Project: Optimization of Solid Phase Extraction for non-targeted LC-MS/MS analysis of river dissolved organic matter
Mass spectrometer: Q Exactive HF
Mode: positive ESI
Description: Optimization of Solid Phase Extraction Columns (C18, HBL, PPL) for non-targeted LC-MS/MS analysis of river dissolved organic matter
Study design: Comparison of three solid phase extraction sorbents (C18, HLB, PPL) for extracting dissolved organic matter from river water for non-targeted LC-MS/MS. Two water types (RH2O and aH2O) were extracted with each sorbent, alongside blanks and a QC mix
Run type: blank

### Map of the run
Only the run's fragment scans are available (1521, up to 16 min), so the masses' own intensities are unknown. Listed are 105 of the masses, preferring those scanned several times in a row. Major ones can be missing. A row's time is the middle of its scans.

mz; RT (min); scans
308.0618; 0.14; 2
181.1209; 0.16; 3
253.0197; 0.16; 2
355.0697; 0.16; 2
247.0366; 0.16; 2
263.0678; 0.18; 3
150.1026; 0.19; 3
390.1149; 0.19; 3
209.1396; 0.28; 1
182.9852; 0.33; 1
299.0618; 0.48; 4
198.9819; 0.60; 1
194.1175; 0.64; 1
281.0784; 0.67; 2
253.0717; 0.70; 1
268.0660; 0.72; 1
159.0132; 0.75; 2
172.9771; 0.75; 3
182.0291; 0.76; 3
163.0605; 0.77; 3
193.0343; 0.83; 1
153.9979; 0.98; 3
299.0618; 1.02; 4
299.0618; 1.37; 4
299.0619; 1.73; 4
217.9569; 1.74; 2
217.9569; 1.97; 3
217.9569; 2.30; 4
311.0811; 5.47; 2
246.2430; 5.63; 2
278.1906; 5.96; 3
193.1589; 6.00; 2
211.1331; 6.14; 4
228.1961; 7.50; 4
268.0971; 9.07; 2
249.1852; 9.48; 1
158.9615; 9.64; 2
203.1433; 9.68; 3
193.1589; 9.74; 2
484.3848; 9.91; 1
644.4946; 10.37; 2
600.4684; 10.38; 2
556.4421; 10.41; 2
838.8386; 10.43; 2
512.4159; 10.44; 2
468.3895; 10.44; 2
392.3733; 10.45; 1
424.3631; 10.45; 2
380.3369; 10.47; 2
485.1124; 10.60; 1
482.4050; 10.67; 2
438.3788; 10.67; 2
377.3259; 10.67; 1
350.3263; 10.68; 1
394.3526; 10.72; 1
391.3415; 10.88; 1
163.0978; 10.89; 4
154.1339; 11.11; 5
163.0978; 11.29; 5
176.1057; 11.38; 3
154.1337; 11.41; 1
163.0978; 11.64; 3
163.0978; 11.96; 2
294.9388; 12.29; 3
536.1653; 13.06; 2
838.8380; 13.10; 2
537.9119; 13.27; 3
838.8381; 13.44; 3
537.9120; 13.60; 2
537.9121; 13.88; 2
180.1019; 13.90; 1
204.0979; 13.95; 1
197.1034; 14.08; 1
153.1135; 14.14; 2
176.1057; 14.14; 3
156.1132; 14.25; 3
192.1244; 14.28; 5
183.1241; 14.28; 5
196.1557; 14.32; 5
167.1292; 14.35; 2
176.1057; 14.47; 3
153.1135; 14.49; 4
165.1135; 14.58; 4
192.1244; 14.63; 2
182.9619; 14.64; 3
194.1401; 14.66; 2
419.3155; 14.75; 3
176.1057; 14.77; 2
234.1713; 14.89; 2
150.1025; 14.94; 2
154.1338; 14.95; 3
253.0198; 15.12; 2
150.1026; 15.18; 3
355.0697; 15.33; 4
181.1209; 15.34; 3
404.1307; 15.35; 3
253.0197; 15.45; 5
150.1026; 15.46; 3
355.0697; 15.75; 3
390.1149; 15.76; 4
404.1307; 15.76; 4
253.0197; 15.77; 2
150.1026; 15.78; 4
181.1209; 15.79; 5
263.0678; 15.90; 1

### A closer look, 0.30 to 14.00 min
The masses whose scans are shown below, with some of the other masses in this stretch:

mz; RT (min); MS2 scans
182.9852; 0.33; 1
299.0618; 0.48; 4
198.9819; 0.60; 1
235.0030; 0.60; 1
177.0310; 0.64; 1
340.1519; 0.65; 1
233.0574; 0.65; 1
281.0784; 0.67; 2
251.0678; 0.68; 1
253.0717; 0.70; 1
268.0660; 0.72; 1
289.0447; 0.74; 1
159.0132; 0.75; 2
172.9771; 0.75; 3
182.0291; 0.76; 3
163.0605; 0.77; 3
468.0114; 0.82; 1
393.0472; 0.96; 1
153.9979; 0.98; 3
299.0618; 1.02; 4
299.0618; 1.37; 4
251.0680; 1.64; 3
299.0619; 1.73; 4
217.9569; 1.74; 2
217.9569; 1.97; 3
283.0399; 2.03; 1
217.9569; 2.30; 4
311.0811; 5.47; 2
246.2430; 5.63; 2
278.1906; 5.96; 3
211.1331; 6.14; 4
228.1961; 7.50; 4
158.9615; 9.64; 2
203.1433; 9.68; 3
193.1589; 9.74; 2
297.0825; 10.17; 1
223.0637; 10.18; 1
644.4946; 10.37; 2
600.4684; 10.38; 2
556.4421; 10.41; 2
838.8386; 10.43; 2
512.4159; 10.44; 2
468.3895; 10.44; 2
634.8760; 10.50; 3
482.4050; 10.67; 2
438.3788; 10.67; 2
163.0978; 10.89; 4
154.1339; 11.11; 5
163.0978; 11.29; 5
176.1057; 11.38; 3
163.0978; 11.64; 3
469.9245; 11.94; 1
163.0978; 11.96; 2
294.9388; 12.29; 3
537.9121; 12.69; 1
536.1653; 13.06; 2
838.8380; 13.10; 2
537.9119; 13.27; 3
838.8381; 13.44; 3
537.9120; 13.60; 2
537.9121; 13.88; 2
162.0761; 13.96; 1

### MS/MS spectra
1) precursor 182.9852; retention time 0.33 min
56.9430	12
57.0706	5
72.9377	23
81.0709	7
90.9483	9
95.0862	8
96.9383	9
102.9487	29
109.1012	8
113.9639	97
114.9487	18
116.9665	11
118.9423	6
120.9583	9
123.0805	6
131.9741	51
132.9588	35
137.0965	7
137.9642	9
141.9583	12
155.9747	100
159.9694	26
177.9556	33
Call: Likely inorganic or metal-containing ion. (p = 0.80)

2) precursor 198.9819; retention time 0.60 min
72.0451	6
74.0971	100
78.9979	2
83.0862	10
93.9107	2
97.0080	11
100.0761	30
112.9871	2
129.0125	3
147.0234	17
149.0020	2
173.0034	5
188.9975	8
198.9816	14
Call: Unassigned.

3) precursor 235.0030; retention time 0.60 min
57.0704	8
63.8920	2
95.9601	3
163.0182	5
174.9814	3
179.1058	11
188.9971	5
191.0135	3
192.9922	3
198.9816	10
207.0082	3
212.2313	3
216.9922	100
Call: Losses from the precursor: H2O to 216.9922, 2 H2O to 198.9816.

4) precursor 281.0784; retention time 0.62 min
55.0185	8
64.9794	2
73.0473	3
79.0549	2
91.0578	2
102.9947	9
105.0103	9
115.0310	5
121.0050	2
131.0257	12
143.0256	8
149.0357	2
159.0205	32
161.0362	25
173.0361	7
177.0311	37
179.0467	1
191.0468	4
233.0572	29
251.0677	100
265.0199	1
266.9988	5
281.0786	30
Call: Reads as calcium adduct ion (CaC8H19NO7+). (p = 0.56)

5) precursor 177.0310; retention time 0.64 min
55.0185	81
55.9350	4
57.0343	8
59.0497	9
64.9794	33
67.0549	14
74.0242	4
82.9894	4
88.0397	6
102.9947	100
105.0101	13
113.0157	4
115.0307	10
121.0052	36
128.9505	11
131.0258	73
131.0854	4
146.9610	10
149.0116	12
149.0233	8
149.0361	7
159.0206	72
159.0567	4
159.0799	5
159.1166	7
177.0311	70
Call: Ion formula probably C6H10O4P+. May be an in-source fragment. (p = 0.87).
Assigned peaks: 55.0185 C3H3O+; 57.0343 C3H5O+; 59.0497 C3H7O+; 67.0549 C5H7+; 82.9894 H4O3P+; 121.0052 C3H6O3P+; 149.0361 C5H10O3P+; 159.0206 C6H8O3P+; 177.0311 C6H10O4P+ (precursor)

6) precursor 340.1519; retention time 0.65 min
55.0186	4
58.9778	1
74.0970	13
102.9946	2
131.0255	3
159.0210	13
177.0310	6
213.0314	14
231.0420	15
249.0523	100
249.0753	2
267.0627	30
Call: Candidate ion formulas, none certain: C13H27NO7P+, score 0.26. By mass alone: 74.0970 C4H12N+.

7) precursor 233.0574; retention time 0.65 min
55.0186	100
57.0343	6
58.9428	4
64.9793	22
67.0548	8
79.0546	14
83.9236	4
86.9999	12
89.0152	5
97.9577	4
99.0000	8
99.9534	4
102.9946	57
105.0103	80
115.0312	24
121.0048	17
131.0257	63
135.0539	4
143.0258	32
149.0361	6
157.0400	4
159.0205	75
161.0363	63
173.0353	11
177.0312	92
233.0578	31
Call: [M+H-H2O]+ of C9H15O6P; best candidate, uncertain: TCEP, O=C(O)CCP(CCC(=O)O)CCC(=O)O. (p = 0.52).
Possible structures for C9H15O6P [M+H-H2O]+ (probability): TCEP, O=C(O)CCP(CCC(=O)O)CCC(=O)O 0.52; O=CCCP(=O)(CCC(=O)O)CCC(=O)O (in silico) 0.03; not listed 0.45
Assigned peaks: 55.0186 C3H3O+; 57.0343 C3H5O+; 67.0548 C5H7+; 79.0546 C6H7+; 121.0048 C3H6O3P+; 149.0361 C5H10O3P+; 159.0205 C6H8O3P+; 161.0363 C6H10O3P+; 177.0312 C6H10O4P+; 233.0578 C9H14O5P+ (precursor)

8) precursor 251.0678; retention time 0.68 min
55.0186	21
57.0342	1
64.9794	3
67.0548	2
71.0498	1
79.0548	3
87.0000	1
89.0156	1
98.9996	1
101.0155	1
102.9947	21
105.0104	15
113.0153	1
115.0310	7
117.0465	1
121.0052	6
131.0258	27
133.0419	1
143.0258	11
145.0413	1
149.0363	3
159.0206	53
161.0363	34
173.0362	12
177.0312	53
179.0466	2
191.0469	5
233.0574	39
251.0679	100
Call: [M+H]+ of C9H15O6P; best candidate, uncertain: TCEP, O=C(O)CCP(CCC(=O)O)CCC(=O)O. (p = 0.60). Class: Carboxylic acids and derivatives.
Possible structures for C9H15O6P [M+H]+ (probability): TCEP, O=C(O)CCP(CCC(=O)O)CCC(=O)O 0.60; C=C(CP(CCC(=O)O)CCC(=O)O)OO 0.05; not listed 0.35
Assigned peaks: 55.0186 C3H3O+; 67.0548 C5H7+; 79.0548 C6H7+; 121.0052 C3H6O3P+; 149.0363 C5H10O3P+; 159.0206 C6H8O3P+; 161.0363 C6H10O3P+; 173.0362 C7H10O3P+; 177.0312 C6H10O4P+; 179.0466 C6H12O4P+; 191.0469 C7H12O4P+; 233.0574 C9H14O5P+; 251.0679 C9H16O6P+ (precursor)

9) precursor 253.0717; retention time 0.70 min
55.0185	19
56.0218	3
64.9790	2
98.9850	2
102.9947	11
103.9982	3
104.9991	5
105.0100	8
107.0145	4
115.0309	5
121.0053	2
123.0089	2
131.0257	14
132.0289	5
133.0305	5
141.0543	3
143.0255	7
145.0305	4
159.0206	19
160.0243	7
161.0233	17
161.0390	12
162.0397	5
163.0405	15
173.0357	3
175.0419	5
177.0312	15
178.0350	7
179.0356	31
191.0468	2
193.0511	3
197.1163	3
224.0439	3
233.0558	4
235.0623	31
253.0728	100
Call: Likely metal adduct ion. (p = 0.63)

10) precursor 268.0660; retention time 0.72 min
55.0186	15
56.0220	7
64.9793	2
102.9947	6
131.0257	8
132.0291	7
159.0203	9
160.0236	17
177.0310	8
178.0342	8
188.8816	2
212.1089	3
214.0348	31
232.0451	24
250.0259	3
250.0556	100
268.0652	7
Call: Ion formula probably C9H16O7P+. The selected precursor is its M+1 isotope peak.

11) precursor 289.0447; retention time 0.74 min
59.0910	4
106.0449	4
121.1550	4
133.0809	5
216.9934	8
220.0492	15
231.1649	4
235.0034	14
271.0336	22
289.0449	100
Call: Ion formula probably C9H15NaO7P+. Another ion of the same compound would help confirm this.

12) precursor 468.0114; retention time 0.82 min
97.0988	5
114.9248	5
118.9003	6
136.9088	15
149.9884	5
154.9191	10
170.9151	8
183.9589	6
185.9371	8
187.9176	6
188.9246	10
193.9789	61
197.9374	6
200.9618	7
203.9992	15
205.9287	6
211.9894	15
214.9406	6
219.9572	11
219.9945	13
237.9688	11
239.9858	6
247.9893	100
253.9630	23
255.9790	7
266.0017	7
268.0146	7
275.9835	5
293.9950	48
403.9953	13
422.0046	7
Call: Candidate ion formulas, none certain: C13H15N3O12PS+, score 0.10. Losses from the precursor: CH2O2 + H2O to 403.9953.

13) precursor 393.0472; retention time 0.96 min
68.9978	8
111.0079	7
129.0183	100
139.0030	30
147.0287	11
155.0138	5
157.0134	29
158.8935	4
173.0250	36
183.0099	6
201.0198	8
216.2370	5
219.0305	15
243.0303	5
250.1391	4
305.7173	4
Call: By mass alone: 157.0134 C6H5O5+, 111.0079 C5H3O3+.

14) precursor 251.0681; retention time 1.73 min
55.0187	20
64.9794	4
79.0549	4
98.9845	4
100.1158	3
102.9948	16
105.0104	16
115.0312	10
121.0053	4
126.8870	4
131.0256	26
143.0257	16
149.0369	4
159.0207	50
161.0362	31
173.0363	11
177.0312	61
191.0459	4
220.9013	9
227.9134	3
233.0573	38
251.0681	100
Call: [M+H]+ of C9H15O6P; best candidate, uncertain: TCEP, O=C(O)CCP(CCC(=O)O)CCC(=O)O. (p = 0.60).
Possible structures for C9H15O6P [M+H]+ (probability): TCEP, O=C(O)CCP(CCC(=O)O)CCC(=O)O 0.60; C=C(CP(CCC(=O)O)CCC(=O)O)OO 0.05; not listed 0.35
Assigned peaks: 55.0187 C3H3O+; 79.0549 C6H7+; 98.9845 H4O4P+; 121.0053 C3H6O3P+; 149.0369 C5H10O3P+; 159.0207 C6H8O3P+; 161.0362 C6H10O3P+; 173.0363 C7H10O3P+; 177.0312 C6H10O4P+; 233.0573 C9H14O5P+; 251.0681 C9H16O6P+ (precursor)

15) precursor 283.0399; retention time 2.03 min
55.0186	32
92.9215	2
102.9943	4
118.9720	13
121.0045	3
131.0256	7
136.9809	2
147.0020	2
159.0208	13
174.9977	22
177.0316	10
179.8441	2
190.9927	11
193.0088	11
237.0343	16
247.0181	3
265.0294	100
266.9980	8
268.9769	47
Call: Losses from the precursor: H2O to 265.0294, CH2O2 to 237.0343. By mass alone: 55.0186 C3H3O+.

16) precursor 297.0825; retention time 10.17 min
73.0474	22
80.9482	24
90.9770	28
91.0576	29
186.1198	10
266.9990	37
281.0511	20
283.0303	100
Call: Reads as iron adduct ion (FeC10H25O4S+). (p = 0.68)

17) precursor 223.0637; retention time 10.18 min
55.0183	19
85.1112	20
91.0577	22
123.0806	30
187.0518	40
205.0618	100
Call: By mass alone: 55.0183 C3H3O+.

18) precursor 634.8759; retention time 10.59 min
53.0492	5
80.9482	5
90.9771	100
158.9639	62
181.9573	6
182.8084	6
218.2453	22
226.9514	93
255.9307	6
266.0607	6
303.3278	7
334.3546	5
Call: Likely salt cluster ion. (p = 0.80)

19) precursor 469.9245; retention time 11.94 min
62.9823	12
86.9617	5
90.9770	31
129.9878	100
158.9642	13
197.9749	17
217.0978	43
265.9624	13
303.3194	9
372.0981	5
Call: Likely inorganic or metal-containing ion. (p = 0.80)

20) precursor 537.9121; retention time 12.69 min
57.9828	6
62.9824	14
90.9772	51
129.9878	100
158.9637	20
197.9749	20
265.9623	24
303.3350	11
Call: Likely inorganic or metal-containing ion. (p = 0.80)

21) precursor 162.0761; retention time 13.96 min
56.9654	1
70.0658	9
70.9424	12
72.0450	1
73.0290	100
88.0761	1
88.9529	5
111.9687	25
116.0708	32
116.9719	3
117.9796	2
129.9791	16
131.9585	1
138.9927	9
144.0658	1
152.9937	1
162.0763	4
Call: Ion formula probably C6H12NO4+. This spectrum alone may not be enough to confirm it. (p = 0.84).
Assigned peaks: 70.0658 C4H8N+; 73.0290 C3H5O2+; 116.0708 C5H10NO2+; 162.0763 C6H12NO4+ (precursor)

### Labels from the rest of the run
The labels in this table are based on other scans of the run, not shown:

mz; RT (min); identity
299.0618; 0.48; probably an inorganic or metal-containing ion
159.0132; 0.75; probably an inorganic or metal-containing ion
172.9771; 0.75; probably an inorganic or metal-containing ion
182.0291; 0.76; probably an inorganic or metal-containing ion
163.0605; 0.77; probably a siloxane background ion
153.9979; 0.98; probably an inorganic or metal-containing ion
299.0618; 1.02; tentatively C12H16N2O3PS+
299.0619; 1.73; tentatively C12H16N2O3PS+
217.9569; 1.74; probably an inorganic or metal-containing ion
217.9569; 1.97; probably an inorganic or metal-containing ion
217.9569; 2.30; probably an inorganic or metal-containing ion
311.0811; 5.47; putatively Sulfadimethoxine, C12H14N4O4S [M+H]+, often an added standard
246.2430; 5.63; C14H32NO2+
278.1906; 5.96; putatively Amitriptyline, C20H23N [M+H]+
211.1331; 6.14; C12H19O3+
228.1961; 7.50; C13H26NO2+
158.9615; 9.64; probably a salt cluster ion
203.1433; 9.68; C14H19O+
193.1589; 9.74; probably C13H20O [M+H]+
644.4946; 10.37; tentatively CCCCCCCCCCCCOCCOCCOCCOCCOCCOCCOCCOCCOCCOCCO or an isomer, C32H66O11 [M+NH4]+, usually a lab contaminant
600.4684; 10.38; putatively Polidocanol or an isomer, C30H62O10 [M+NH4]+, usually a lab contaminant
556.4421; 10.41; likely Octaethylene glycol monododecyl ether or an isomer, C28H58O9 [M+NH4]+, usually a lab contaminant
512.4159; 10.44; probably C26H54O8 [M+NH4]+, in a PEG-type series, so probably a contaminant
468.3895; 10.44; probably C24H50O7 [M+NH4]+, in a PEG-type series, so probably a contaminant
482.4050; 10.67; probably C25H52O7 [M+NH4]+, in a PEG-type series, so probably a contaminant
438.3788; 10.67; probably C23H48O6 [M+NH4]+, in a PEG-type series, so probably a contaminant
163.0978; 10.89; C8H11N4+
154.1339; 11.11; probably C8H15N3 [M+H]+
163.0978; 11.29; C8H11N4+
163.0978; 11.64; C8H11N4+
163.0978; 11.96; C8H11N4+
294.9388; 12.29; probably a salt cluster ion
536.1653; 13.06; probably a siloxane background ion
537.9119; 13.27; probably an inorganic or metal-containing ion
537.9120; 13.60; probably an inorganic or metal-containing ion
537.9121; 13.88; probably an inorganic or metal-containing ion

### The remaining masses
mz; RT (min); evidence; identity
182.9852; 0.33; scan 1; probably an inorganic or metal-containing ion
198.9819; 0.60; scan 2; not assigned
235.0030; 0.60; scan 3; not assigned
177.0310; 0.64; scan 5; tentatively C6H10O4P+
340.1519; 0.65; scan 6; not assigned
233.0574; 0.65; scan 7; tentatively TCEP, C9H15O6P [M+H-H2O]+, usually a lab contaminant
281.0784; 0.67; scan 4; probably a calcium adduct ion
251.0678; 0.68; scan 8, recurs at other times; tentatively TCEP, C9H15O6P [M+H]+, usually a lab contaminant (perhaps background, or a peak's tail)
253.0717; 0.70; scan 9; probably a metal adduct ion
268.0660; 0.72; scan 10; perhaps an isotope peak of C9H16O7P+
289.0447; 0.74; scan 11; tentatively C9H15NaO7P+
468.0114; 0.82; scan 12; not assigned
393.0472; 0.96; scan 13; not assigned
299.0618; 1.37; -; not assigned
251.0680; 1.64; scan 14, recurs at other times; tentatively TCEP, C9H15O6P [M+H]+, usually a lab contaminant (perhaps background, or a peak's tail)
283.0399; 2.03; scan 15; not assigned
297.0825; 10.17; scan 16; probably an iron adduct ion
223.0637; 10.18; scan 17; not assigned
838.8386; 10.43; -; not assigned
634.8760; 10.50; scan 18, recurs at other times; probably a salt cluster ion (perhaps background, or a peak's tail)
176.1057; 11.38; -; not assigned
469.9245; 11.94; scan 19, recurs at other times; probably an inorganic or metal-containing ion (perhaps background, or a peak's tail)
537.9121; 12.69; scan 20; probably an inorganic or metal-containing ion
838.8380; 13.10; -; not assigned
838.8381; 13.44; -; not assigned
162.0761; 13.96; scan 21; tentatively C6H12NO4+